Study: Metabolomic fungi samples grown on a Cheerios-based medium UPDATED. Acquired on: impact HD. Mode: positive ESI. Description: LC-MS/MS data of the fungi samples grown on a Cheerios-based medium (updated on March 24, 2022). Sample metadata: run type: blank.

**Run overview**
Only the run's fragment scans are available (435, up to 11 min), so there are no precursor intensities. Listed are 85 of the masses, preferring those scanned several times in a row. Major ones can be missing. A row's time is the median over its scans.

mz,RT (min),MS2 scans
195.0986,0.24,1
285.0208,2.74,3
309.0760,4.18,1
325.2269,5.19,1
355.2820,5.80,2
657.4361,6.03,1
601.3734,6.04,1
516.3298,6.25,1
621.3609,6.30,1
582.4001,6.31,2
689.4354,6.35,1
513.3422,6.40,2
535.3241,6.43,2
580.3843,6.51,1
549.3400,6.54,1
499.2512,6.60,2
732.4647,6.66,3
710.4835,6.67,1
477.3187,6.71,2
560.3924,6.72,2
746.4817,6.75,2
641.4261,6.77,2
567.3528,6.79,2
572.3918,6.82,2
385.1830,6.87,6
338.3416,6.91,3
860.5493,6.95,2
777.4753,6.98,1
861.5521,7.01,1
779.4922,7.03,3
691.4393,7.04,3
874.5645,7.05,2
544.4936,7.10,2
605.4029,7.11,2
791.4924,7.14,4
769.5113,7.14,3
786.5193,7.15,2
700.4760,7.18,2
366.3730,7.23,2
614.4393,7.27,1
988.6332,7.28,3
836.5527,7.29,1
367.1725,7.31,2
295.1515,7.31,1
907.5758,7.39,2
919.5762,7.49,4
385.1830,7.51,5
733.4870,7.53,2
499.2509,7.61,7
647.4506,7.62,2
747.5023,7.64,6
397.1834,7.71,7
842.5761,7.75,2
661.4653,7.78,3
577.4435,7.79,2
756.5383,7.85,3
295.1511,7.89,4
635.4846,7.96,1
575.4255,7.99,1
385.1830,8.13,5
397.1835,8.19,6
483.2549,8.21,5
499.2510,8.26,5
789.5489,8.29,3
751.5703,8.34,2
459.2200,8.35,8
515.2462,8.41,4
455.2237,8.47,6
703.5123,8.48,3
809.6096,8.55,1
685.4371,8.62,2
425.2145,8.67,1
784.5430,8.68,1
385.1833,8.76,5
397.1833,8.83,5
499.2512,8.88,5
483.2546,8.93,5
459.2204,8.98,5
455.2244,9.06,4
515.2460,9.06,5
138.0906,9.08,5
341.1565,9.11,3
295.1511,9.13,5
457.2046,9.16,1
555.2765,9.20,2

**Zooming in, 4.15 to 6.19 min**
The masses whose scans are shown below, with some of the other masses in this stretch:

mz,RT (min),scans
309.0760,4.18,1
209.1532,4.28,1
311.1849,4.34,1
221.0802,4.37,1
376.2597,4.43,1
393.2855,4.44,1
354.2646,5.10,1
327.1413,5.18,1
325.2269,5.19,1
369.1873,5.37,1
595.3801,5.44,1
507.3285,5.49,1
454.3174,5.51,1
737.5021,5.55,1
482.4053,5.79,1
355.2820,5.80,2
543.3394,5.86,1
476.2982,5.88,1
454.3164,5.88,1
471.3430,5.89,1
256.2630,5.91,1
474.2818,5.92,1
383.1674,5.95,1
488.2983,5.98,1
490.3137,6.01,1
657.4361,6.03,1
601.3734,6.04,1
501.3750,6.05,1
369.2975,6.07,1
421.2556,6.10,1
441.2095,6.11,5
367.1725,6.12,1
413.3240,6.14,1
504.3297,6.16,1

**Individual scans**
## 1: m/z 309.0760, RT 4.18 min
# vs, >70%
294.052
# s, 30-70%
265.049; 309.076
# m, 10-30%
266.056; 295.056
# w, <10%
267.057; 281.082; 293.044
Tentatively COc1cc2c(c3oc4ccccc4c(=O)c13)C1C=COC1O2 or a related isomer (C18H12O5, [M+H]+). Likely class: Benzopyrans.
Peak assignments: 265.049 C16H9O4+ (C2H4O lost); 266.056 C16H10O4+•; 281.082 C17H13O4+ (CO lost); 293.044 C17H9O5+ (CH4 lost); 294.052 C17H10O5+•; 309.076 precursor

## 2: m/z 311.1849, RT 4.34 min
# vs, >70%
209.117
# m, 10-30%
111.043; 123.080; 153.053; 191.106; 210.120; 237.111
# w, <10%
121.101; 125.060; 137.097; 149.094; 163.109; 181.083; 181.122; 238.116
Likely formula C17H26O5 ([M+H]+, ion C17H27O5+).
Peak assignments: 111.043 C6H7O2+; 121.101 C9H13+; 125.060 C7H9O2+; 137.097 C9H13O+; 181.122 C11H17O2+; 191.106 C12H15O2+; 209.117 C12H17O3+

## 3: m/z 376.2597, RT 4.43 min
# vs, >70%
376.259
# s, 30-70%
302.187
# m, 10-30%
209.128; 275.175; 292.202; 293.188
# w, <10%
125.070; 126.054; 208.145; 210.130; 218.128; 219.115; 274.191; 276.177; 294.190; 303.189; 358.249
Likely CC(C)(C)C(=O)Nc1cc(NC(=O)C(C)(C)C)cc(NC(=O)C(C)(C)C)c1 (C21H33N3O3, [M+H]+). Likely class: Benzene and substituted derivatives.
Peak assignments: 125.070 C6H9N2O+; 126.054 C6H8NO2+; 208.145 C11H18N3O+; 209.128 C11H17N2O2+; 218.128 C12H16N3O+; 274.191 C16H24N3O+; 275.175 C16H23N2O2+ from *c1cc(NC(=O)C(C)(C)C)cc(NC(=O)C(C)(C)C)c1; 292.202 C16H26N3O2+ from *Nc1cc(NC(=O)C(C)(C)C)cc(NC(=O)C(C)(C)C)c1; 302.187 C17H24N3O2+ (C4H10O lost); 358.249 C21H32N3O2+ (H2O lost); 376.259 precursor
Ranked candidates for C21H33N3O3 [M+H]+: CC(C)(C)C(=O)Nc1cc(NC(=O)C(C)(C)C)cc(NC(=O)C(C)(C)C)c1, p=0.71; none of these, p=0.29

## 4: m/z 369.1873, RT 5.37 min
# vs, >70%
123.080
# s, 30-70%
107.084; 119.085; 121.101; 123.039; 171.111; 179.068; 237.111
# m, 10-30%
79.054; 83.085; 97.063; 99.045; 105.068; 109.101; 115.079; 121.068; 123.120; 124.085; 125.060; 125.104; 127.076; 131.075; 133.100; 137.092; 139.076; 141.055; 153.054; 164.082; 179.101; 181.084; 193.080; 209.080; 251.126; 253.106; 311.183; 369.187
Small ions: 139.076 C8H11O2+, 121.101 C9H13+, 119.085 C9H11+, 109.101 C8H13+, 83.085 C6H11+, 79.054 C6H7+. Formula: undetermined. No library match.

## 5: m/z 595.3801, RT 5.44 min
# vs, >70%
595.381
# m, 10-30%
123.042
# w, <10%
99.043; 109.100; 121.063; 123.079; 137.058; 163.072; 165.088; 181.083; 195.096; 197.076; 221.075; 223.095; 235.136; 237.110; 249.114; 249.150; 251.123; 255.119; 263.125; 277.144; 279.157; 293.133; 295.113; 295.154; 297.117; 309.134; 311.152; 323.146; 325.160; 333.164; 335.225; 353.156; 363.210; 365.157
Small ions: 109.100 C8H13+. Formula: undetermined. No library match.

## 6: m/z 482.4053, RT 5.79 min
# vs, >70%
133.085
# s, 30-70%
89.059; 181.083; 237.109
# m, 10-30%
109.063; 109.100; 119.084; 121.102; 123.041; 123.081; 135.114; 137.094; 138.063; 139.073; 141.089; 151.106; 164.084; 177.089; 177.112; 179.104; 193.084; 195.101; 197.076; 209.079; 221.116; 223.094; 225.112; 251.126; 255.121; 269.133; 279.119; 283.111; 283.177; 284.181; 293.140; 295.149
Best ion formula, uncertain: C25H56NO7+. The call may need more than this one scan.

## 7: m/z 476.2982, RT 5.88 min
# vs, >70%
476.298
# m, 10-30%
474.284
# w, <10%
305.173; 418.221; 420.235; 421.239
Best ion formula, uncertain: C25H43NNaO6+. A better scan would help confirm this.

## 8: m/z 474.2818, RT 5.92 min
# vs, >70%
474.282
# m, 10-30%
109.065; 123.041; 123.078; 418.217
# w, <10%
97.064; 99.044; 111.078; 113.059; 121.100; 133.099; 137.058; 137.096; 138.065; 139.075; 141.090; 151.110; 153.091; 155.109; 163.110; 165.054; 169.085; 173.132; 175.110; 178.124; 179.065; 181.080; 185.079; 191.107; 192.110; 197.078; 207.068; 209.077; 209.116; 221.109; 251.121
Neutral losses: C4H8 to 418.217. Small ions: 173.132 C13H17+, 109.065 C7H9O+. Formula: undetermined. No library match.

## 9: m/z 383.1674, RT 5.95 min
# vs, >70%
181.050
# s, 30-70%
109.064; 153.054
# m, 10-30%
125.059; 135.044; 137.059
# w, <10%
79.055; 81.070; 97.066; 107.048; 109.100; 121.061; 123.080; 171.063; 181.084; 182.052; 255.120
Best ion formula, uncertain: C19H27O8+. The call may need more than this one scan.
Peak assignments: 79.055 C6H7+; 81.070 C6H9+; 97.066 C6H9O+; 107.048 C7H7O+; 109.064 C7H9O+; 125.059 C7H9O2+; 135.044 C8H7O2+; 153.054 C8H9O3+; 181.050 C9H9O4+

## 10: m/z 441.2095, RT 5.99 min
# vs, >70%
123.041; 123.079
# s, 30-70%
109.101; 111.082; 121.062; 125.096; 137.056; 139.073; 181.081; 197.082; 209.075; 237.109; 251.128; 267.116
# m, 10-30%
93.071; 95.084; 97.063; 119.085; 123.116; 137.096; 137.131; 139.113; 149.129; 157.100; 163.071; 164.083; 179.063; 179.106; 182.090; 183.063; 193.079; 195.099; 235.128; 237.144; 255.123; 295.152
Best ion formula, uncertain: C22H33O9+. A better scan would help confirm this. Some main peaks are unassigned, so the spectrum may be mixed.

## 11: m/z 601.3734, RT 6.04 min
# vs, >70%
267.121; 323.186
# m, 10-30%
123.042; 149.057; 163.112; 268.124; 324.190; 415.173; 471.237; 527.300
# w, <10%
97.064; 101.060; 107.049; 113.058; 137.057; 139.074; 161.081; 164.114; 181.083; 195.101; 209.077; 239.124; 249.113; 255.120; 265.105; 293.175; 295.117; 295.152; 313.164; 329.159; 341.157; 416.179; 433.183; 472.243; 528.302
Likely formula C35H52O8 ([M+H]+, ion C35H53O8+). Likely class: Benzene and substituted derivatives.
Peak assignments: 97.064 C6H9O+; 101.060 C5H9O2+; 107.049 C7H7O+; 113.058 C6H9O2+; 139.074 C8H11O2+; 161.081 C7H13O4+; 163.112 C11H15O+; 249.113 C14H17O4+; 265.105 C14H17O5+; 267.121 C14H19O5+; 293.175 C17H25O4+; 295.117 C15H19O6+; 295.152 C16H23O5+; 313.164 C16H25O6+; 323.186 C18H27O5+; 329.159 C16H25O7+; 341.157 C17H25O7+; 415.173 C23H27O7+; 433.183 C23H29O8+; 471.237 C27H35O7+; 527.300 C31H43O7+ (C4H10O lost)
Ranked candidates for C35H52O8 [M+H]+: CC(C)(C)c1cc(CCC(=O)OCC(CO)(CO)COC(=O)CCc2cc(C(C)(C)C)c(O)c(C(C)(C)C)c2)ccc1O (in silico), p=0.12; none of these, p=0.88

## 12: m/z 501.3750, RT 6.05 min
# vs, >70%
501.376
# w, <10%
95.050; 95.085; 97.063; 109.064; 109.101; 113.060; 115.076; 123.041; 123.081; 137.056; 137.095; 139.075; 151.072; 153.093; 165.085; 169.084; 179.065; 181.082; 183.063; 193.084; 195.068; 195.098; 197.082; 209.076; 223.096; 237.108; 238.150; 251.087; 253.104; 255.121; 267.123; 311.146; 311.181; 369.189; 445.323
Small ions: 115.076 C6H11O2+, 113.060 C6H9O2+, 109.101 C8H13+. Formula: undetermined. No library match.

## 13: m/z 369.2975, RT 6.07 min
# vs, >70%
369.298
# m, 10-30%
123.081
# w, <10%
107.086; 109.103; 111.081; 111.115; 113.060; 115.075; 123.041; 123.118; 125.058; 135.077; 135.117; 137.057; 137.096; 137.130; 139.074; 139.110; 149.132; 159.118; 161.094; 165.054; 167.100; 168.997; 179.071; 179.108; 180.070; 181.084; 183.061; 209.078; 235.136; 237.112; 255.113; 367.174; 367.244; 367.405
Small ions: 149.132 C11H17+, 135.117 C10H15+, 123.118 C9H15+, 113.060 C6H9O2+, 111.081 C7H11O+, 107.086 C8H11+. Formula: undetermined. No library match.

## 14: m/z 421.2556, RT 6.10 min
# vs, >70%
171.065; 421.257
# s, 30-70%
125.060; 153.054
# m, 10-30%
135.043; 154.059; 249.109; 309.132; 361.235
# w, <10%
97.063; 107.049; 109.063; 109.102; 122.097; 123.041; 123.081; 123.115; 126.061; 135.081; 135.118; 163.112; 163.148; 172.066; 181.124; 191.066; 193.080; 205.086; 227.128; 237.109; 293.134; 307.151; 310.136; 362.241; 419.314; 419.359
Best ion formula, uncertain: C22H38NaO6+.
Peak assignments: 97.063 C4H10NaO+; 107.049 C7H7O+; 109.063 C5H10NaO+; 109.102 C8H13+; 125.060 C7H9O2+; 135.043 C8H7O2+; 135.081 C9H11O+; 135.118 C10H15+; 153.054 C8H9O3+; 163.112 C11H15O+; 163.148 C12H19+; 171.065 C8H11O4+; 191.066 C9H12NaO3+; 205.086 C12H13O3+; 227.128 C12H19O4+; 249.109 C12H18NaO4+; 293.134 C14H22NaO5+; 307.151 C15H24NaO5+; 309.132 C14H22NaO6+; 361.235 C20H34NaO4+ (C2H4O2 lost); 421.257 precursor

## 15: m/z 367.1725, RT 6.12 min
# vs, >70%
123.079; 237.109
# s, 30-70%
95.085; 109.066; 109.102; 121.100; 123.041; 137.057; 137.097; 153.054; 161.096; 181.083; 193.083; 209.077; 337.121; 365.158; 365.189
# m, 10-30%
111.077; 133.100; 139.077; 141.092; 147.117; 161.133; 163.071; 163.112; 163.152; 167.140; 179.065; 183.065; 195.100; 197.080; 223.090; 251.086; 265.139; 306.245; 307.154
Best ion formula, uncertain: C17H28NaO7+. The call may need more than this one scan.
Peak assignments: 95.085 C7H11+; 109.102 C8H13+; 111.077 C5H12NaO+; 121.100 C9H13+; 133.100 C10H13+; 147.117 C11H15+; 153.054 C8H9O3+; 161.096 C11H13O+; 161.133 C12H17+; 163.112 C11H15O+; 167.140 C9H20NaO+; 183.065 C9H11O4+; 265.139 C13H22NaO4+; 307.154 C17H23O5+

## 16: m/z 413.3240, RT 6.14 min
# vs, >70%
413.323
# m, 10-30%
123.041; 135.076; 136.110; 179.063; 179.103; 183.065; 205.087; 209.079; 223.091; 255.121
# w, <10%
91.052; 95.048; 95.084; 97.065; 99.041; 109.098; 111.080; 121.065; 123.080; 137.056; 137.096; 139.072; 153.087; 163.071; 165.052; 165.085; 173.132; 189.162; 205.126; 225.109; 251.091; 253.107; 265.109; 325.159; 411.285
Small ions: 173.132 C13H17+. Formula: undetermined. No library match.

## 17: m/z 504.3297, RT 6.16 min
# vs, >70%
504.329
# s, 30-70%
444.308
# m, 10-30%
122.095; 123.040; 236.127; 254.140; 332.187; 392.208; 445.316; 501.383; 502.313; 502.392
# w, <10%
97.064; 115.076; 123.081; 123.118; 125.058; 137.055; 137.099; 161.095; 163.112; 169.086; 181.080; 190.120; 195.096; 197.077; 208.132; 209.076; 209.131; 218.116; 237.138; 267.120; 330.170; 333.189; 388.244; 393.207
Best ion formula, uncertain: C27H47NNaO6+.
Peak assignments: 97.064 C6H9O+; 115.076 C6H11O2+; 122.095 C8H12N+; 123.118 C9H15+; 125.058 C5H10NaO2+; 163.112 C11H15O+; 169.086 C9H13O3+; 190.120 C10H17NNaO+; 208.132 C12H18NO2+; 209.131 C16H17+; 236.127 C13H18NO3+; 254.140 C13H20NO4+; 388.244 C21H35NNaO4+; 444.308 C25H43NNaO4+ (C2H4O2 lost); 504.329 precursor

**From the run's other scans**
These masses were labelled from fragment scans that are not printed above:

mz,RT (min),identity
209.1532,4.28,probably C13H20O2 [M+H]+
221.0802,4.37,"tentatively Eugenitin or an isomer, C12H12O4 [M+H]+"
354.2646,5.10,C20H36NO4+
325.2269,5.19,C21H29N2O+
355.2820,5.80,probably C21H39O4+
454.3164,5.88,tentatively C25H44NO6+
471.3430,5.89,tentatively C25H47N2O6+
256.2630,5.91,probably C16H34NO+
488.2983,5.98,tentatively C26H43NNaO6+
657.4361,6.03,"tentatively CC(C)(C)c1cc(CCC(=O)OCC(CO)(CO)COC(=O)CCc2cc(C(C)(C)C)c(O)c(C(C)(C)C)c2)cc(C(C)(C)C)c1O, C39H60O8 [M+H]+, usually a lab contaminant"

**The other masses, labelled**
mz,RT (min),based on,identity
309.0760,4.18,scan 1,"tentatively COc1cc2c(c3oc4ccccc4c(=O)c13)C1C=COC1O2 or an isomer, C18H12O5 [M+H]+"
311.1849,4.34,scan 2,probably C17H26O5 [M+H]+
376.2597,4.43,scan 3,"likely CC(C)(C)C(=O)Nc1cc(NC(=O)C(C)(C)C)cc(NC(=O)C(C)(C)C)c1, C21H33N3O3 [M+H]+, usually a lab contaminant"
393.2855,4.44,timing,"probably [M+NH4]+ of the molecule that gives 376.2597 (C21H33N3O3), usually a lab contaminant"
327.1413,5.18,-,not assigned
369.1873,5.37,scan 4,not assigned
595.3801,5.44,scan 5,not assigned
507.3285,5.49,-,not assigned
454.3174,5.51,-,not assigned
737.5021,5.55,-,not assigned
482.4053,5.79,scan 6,tentatively C25H56NO7+
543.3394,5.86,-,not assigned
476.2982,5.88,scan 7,tentatively C25H43NNaO6+
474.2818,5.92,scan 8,not assigned
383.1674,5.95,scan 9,tentatively C19H27O8+
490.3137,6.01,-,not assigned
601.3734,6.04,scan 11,probably C35H52O8 [M+H]+
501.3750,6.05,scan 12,not assigned
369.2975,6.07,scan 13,not assigned
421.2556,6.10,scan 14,tentatively C22H38NaO6+
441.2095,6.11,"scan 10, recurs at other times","tentatively C22H33O9+ (the spectrum may be mixed) (perhaps background, or a peak's tail)"
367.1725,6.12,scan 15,tentatively C17H28NaO7+
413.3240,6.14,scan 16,not assigned
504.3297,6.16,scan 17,tentatively C27H47NNaO6+

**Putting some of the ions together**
- At 4.43 min, 2 masses probably come from one molecule, likely CC(C)(C)C(=O)Nc1cc(NC(=O)C(C)(C)C)cc(NC(=O)C(C)(C)C)c1 (C21H33N3O3), usually a lab contaminant: 376.2597 [M+H]+ and 393.2855 [M+NH4]+.